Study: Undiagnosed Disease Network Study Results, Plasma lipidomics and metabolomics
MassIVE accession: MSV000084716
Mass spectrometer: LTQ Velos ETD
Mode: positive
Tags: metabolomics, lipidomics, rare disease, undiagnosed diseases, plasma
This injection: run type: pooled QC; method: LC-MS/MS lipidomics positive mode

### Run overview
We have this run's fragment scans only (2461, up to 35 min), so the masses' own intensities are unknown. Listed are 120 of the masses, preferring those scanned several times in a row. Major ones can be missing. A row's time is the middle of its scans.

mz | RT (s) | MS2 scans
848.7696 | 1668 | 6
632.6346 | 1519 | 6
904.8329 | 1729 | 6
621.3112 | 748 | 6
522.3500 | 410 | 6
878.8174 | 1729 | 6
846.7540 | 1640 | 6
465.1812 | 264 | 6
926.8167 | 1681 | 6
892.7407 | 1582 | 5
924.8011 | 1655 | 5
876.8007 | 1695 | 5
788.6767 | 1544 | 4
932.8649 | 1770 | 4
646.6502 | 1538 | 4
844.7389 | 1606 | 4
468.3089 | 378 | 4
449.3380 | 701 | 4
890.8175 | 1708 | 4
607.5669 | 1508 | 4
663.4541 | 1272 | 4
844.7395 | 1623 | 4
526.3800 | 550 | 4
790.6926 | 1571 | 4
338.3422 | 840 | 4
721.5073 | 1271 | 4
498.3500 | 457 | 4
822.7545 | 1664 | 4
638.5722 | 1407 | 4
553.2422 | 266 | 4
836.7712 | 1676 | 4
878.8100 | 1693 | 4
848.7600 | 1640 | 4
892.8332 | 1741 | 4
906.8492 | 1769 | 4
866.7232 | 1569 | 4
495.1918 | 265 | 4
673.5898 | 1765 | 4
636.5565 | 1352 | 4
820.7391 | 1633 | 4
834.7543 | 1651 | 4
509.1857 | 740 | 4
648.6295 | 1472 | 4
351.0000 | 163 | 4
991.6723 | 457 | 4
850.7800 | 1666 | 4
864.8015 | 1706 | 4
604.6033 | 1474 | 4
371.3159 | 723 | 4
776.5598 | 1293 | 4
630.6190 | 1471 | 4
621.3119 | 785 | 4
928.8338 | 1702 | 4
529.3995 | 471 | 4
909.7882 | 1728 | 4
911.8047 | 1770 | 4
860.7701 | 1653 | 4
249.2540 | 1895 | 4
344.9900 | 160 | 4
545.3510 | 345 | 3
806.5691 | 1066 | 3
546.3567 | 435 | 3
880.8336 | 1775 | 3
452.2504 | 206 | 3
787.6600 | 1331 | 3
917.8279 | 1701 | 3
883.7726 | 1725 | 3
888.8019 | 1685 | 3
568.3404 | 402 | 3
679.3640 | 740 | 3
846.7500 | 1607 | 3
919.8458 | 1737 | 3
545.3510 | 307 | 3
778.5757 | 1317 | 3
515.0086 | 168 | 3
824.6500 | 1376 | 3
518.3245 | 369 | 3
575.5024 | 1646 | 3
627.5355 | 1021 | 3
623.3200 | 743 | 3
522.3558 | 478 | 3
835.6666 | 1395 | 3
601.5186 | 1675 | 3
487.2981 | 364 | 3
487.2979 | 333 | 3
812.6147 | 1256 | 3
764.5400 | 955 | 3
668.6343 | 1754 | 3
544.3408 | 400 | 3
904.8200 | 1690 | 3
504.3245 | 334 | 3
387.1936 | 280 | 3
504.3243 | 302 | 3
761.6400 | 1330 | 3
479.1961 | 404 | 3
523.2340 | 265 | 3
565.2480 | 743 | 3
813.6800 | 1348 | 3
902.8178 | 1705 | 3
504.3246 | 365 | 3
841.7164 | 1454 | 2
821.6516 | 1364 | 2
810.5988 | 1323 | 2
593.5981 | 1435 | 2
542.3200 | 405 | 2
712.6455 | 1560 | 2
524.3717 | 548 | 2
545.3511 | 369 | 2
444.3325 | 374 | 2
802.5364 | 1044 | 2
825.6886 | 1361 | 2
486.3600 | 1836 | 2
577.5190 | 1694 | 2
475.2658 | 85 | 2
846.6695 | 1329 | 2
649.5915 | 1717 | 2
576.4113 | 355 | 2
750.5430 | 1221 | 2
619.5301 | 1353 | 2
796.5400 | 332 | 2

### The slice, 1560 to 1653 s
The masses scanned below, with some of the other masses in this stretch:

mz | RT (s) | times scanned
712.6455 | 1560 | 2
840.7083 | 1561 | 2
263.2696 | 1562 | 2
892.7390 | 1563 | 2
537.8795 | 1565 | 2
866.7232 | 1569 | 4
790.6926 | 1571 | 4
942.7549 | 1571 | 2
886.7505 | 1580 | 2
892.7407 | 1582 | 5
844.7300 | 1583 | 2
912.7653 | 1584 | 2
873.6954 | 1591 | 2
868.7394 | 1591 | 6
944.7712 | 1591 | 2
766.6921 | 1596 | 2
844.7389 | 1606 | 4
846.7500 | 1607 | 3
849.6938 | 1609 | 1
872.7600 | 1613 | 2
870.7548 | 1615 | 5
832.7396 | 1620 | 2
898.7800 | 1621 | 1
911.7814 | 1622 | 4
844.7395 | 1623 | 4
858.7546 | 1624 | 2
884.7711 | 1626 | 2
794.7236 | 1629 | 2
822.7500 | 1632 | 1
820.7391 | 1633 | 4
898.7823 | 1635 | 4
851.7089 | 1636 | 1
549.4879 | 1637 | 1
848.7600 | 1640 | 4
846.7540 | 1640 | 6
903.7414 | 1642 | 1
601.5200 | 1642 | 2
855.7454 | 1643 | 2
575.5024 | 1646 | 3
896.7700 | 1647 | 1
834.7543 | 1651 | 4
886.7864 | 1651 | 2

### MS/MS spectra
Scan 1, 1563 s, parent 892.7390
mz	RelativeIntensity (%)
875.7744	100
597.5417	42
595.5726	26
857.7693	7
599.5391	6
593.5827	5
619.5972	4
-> Tentative composition C57H98NO6+. This scan alone may not settle the call. Much of the strong signal is not assigned to this ion.

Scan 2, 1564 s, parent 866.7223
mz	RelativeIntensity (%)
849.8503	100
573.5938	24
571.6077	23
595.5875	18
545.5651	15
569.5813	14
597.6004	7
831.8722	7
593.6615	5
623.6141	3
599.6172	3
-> Tentative composition C55H96NO6+. Much of the strong signal is not assigned to this ion.

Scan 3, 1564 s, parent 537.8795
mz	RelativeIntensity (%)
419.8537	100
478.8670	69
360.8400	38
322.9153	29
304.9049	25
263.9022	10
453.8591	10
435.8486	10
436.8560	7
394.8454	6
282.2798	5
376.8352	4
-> Likely inorganic or metal-containing ion. Confidence 0.80.

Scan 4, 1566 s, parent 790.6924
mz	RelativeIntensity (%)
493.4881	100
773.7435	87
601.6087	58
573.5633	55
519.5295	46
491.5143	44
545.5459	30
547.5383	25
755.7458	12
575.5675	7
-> Ion formula C49H92NO6+; adduct and structure open. This scan alone may not settle the call.

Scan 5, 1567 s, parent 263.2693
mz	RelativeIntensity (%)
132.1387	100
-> Tentative composition C14H35N2O2+. Confidence 0.74.
Fragment ions: 132.1387: C7H18NO+

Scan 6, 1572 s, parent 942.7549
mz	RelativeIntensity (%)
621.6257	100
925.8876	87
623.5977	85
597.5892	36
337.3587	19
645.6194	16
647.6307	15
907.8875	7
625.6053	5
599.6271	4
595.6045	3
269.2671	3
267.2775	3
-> Tentative composition C61H100NO6+.

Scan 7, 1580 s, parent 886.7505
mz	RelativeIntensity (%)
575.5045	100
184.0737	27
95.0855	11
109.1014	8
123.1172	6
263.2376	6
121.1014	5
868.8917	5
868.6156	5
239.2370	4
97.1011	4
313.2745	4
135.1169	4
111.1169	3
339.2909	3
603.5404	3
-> Likely formula C55H96O7 ([M+NH4]+, ion C55H100NO7+). Confidence 0.88. Likely class: Glycerolipids.
Fragment ions: 575.5045: C37H67O4+; 263.2376: C18H31O+; 123.1172: C9H15+; 121.1014: C9H13+; 109.1014: C8H13+; 95.0855: C7H11+

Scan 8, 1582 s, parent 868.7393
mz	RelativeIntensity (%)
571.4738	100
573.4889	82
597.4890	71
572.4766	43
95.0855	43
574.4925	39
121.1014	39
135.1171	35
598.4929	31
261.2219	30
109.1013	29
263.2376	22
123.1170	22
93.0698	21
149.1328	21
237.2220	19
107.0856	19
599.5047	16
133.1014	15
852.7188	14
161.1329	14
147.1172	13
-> triacylglycerol; TG 52:6; C55H94O6; [M+NH4]+.
Fragment ions: 852.7188: C55H96O6+•; 599.5047: C39H67O4+; 597.4890: C39H65O4+; 573.4889: C37H65O4+; 571.4738: C37H63O4+; 263.2376: C18H31O+; 261.2219: C18H29O+; 237.2220: C16H29O+; 161.1329: C12H17+; 149.1328: C11H17+; 147.1172: C11H15+; 135.1171: C10H15+; 133.1014: C10H13+; 123.1170: C9H15+; 121.1014: C9H13+; 109.1013: C8H13+; 107.0856: C8H11+; 95.0855: C7H11+; 93.0698: C7H9+

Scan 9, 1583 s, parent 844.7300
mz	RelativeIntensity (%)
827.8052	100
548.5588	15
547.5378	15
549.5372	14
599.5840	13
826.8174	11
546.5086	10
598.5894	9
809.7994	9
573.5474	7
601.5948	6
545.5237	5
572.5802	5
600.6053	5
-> Ion formula C53H96NO6+; adduct and structure open. The selected precursor is its M+2 isotope peak.

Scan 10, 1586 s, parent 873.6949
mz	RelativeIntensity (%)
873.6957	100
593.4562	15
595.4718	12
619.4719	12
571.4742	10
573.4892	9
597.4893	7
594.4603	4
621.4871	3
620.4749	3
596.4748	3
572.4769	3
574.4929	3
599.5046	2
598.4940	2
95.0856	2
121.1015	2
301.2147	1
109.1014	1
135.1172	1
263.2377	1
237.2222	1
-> Comes out with scan 8, and together they fit one molecule, C55H94O6, as [M+NH4]+ there and [M+Na]+ here. The ion is then C55H94NaO6+.
Fragment ions: 873.6957: C55H94NaO6+ (precursor); 573.4892: C37H65O4+; 571.4742: C37H63O4+; 301.2147: C18H30NaO2+; 263.2377: C18H31O+; 237.2222: C16H29O+; 135.1172: C10H15+; 121.1015: C9H13+; 109.1014: C8H13+; 95.0856: C7H11+

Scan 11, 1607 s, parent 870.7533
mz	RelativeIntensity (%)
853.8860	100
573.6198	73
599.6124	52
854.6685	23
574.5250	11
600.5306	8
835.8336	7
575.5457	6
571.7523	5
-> Ion formula C55H100NO6+; adduct and structure open. This scan alone may not settle the call.

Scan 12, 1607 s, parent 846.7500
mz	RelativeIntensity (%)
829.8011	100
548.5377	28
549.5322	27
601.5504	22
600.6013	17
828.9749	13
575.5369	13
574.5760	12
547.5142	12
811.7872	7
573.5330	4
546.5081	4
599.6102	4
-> Tentative composition C53H100NO6+. This scan alone may not settle the call.

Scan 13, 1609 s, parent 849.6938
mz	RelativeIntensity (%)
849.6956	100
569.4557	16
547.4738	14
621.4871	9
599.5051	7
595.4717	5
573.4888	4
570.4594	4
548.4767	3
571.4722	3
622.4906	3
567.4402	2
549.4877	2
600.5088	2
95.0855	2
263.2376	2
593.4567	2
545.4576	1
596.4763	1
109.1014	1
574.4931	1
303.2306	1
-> Tentative composition C53H94NaO6+.
Fragment ions: 849.6956: C53H94NaO6+ (precursor); 621.4871: C39H66NaO4+; 599.5051: C39H67O4+; 593.4567: C37H62NaO4+; 547.4738: C35H63O4+; 303.2306: C18H32NaO2+; 263.2376: C18H31O+; 109.1014: C8H13+; 95.0855: C7H11+

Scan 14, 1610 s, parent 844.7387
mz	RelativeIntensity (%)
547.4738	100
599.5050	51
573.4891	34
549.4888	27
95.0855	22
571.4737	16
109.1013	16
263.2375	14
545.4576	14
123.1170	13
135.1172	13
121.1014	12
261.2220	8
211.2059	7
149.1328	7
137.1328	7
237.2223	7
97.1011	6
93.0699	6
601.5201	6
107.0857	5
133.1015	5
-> Lipid: TG 50:4 (C53H94O6, [M+NH4]+).
Fragment ions: 601.5201: C39H69O4+; 599.5050: C39H67O4+; 573.4891: C37H65O4+; 571.4737: C37H63O4+; 549.4888: C35H65O4+; 547.4738: C35H63O4+; 545.4576: C35H61O4+; 263.2375: C18H31O+; 261.2220: C18H29O+; 237.2223: C16H29O+; 211.2059: C14H27O+; 149.1328: C11H17+; 137.1328: C10H17+; 135.1172: C10H15+; 133.1015: C10H13+; 123.1170: C9H15+; 121.1014: C9H13+; 109.1013: C8H13+; 107.0857: C8H11+; 97.1011: C7H13+; 95.0855: C7H11+; 93.0699: C7H9+

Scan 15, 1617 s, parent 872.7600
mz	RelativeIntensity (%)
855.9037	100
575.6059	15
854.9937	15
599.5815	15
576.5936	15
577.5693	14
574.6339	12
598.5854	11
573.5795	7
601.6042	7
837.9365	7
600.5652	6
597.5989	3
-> Ion formula C55H100NO6+; adduct and structure open. The selected precursor is its M+2 isotope peak.

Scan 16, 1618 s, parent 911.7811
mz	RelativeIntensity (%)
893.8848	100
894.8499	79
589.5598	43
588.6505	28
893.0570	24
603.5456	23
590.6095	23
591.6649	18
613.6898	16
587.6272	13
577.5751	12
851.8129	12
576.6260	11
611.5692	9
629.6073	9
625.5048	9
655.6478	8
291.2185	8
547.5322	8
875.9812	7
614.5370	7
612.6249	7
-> Tentative composition C57H103N2O6+. Another ion of the same compound would help confirm this.

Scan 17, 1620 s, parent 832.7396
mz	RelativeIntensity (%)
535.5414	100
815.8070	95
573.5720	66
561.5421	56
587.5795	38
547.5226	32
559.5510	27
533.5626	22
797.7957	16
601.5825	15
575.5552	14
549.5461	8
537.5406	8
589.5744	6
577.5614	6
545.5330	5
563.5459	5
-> Tentative composition C52H98NO6+.

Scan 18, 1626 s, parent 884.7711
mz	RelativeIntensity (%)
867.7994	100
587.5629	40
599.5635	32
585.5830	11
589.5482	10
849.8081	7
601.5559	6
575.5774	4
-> Tentative composition C56H102NO6+. Much of the strong signal is not assigned to this ion.

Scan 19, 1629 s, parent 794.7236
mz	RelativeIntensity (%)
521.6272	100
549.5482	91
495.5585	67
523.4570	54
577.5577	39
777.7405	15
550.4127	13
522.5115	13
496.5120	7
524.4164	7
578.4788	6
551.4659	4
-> Tentative composition C49H96NO6+.

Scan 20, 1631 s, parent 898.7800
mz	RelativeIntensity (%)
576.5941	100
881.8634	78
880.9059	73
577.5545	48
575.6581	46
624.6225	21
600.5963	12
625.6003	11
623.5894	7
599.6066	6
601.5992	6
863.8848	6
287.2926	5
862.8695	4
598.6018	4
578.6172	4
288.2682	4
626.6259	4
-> Tentative composition C57H102NO6+. The selected precursor is its M+2 isotope peak.

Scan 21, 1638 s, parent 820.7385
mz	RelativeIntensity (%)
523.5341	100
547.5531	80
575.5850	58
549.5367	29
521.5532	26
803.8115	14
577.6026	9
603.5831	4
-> Ion formula C51H98NO6+; adduct and structure open. This scan alone may not settle the call.

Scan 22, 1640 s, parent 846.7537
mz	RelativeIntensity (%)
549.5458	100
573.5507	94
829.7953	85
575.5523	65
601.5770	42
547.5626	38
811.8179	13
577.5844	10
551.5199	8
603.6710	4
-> Tentative composition C53H100NO6+. Confidence 0.66.
Fragment ions: 601.5770: C37H77O5+; 573.5507: C38H71NO2+•

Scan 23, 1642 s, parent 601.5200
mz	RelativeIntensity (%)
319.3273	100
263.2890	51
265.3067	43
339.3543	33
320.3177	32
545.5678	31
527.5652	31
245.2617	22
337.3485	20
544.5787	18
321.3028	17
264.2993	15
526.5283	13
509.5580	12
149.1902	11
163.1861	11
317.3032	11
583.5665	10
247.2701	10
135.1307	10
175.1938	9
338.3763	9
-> Tentative composition C39H69O4+. This scan alone may not settle the call.

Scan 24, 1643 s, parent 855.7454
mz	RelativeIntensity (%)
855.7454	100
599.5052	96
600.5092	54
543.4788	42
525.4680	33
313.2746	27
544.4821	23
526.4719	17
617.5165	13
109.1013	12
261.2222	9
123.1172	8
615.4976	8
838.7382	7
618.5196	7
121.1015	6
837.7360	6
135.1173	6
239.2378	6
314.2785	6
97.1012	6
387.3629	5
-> Likely formula C55H98O6 ([M+H]+, ion C55H99O6+). Confidence 0.91.
Fragment ions: 855.7454: C55H99O6+ (precursor); 837.7360: C55H97O5+; 617.5165: C39H69O5+; 615.4976: C39H67O5+; 600.5092: C39H68O4+•; 599.5052: C39H67O4+; 543.4788: C36H63O3+; 525.4680: C36H61O2+; 387.3629: C27H47O+; 313.2746: C19H37O3+; 261.2222: C18H29O+; 239.2378: C16H31O+; 135.1173: C10H15+; 123.1172: C9H15+; 121.1015: C9H13+; 109.1013: C8H13+; 97.1012: C7H13+

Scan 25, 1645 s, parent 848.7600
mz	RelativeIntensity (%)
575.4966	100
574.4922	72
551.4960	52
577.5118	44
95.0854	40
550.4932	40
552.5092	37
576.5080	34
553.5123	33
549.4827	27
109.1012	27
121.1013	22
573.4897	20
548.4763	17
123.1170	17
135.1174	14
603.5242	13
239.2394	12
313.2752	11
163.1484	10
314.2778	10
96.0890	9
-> Ion formula C53H100NO6+; adduct and structure open. The selected precursor is its M+2 isotope peak.

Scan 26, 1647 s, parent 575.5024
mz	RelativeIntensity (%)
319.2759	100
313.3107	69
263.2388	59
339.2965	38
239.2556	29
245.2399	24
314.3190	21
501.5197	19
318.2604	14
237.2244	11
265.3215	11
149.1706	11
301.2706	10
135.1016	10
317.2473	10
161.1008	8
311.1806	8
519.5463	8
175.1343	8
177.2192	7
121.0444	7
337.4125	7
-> Tentative composition C37H67O4+. This scan alone may not settle the call.

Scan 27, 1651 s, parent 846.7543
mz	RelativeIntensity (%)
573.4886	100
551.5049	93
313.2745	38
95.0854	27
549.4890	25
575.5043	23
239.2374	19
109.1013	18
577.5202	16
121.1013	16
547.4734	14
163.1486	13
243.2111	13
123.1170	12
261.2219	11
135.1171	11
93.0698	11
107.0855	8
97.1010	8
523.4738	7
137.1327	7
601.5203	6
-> Lipid: TG 50:3 (C53H96O6, [M+NH4]+).
Fragment ions: 601.5203: C39H69O4+; 577.5202: C37H69O4+; 575.5043: C37H67O4+; 573.4886: C37H65O4+; 551.5049: C35H67O4+; 549.4890: C35H65O4+; 547.4734: C35H63O4+; 523.4738: C33H63O4+; 313.2745: C19H37O3+; 261.2219: C18H29O+; 243.2111: C18H27+; 239.2374: C16H31O+; 163.1486: C12H19+; 137.1327: C10H17+; 135.1171: C10H15+; 123.1170: C9H15+; 121.1013: C9H13+; 109.1013: C8H13+; 107.0855: C8H11+; 97.1010: C7H13+; 95.0854: C7H11+; 93.0698: C7H9+

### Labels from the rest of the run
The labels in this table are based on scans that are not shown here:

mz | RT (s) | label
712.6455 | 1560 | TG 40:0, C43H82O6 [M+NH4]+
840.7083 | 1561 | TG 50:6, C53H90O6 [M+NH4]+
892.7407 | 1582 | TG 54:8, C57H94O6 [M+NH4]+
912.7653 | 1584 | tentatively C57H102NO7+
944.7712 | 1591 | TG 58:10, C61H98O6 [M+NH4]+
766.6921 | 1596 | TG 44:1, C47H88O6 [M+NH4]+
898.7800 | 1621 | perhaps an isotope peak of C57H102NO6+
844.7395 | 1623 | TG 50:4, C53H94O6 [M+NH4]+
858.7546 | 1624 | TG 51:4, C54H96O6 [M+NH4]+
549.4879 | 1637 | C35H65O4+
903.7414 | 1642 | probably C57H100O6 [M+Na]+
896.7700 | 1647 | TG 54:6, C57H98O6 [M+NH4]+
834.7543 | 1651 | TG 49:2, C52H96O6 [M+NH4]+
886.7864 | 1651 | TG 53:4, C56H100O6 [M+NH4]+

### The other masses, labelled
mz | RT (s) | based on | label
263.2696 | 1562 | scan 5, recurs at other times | tentatively C14H35N2O2+ (perhaps background, or a peak's tail)
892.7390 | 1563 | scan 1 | tentatively C57H98NO6+ (the spectrum may be mixed)
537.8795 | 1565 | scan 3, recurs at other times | probably an inorganic or metal-containing ion (perhaps background, or a peak's tail)
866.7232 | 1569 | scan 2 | tentatively C55H96NO6+ (the spectrum may be mixed)
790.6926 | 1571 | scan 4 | probably C49H92NO6+
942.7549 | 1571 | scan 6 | tentatively C61H100NO6+
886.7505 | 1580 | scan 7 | probably C55H96O7 [M+NH4]+
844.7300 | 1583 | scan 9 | perhaps an isotope peak of C53H96NO6+
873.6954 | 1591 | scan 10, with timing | probably [M+Na]+ of the molecule that gives 868.7394 (TG 52:6)
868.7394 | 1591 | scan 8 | TG 52:6, C55H94O6 [M+NH4]+
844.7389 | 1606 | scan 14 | TG 50:4, C53H94O6 [M+NH4]+
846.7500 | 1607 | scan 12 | tentatively C53H100NO6+
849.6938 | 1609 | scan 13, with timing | probably [M+Na]+ of the molecule that gives 844.7389 (TG 50:4)
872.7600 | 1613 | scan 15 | perhaps an isotope peak of C55H100NO6+
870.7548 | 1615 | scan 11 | probably C55H100NO6+
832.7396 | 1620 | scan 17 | tentatively C52H98NO6+
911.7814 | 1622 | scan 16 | tentatively C57H103N2O6+
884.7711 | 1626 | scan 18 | tentatively C56H102NO6+ (the spectrum may be mixed)
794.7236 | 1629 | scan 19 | tentatively C49H96NO6+
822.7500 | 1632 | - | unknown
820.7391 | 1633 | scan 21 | probably C51H98NO6+
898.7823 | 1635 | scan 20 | perhaps an isotope peak of C57H102NO6+
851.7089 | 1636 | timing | probably [M+Na]+ of the molecule that gives 846.7540 (TG 50:3)
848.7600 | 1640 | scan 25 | perhaps an isotope peak of C53H100NO6+
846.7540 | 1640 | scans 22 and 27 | TG 50:3, C53H96O6 [M+NH4]+
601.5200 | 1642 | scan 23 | tentatively C39H69O4+
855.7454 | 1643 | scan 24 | probably C55H98O6 [M+H]+
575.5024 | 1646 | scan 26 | tentatively C37H67O4+

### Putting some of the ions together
- At 1591 s, 2 masses probably come from one molecule, TG 52:6 (C55H94O6): 868.7394 [M+NH4]+ and 873.6954 [M+Na]+.
- At 1606 s, 2 masses probably come from one molecule, TG 50:4 (C53H94O6): 844.7389 [M+NH4]+ and 849.6938 [M+Na]+.
- At 1640 s, 2 masses probably come from one molecule, TG 50:3 (C53H96O6): 846.7540 [M+NH4]+ and 851.7089 [M+Na]+.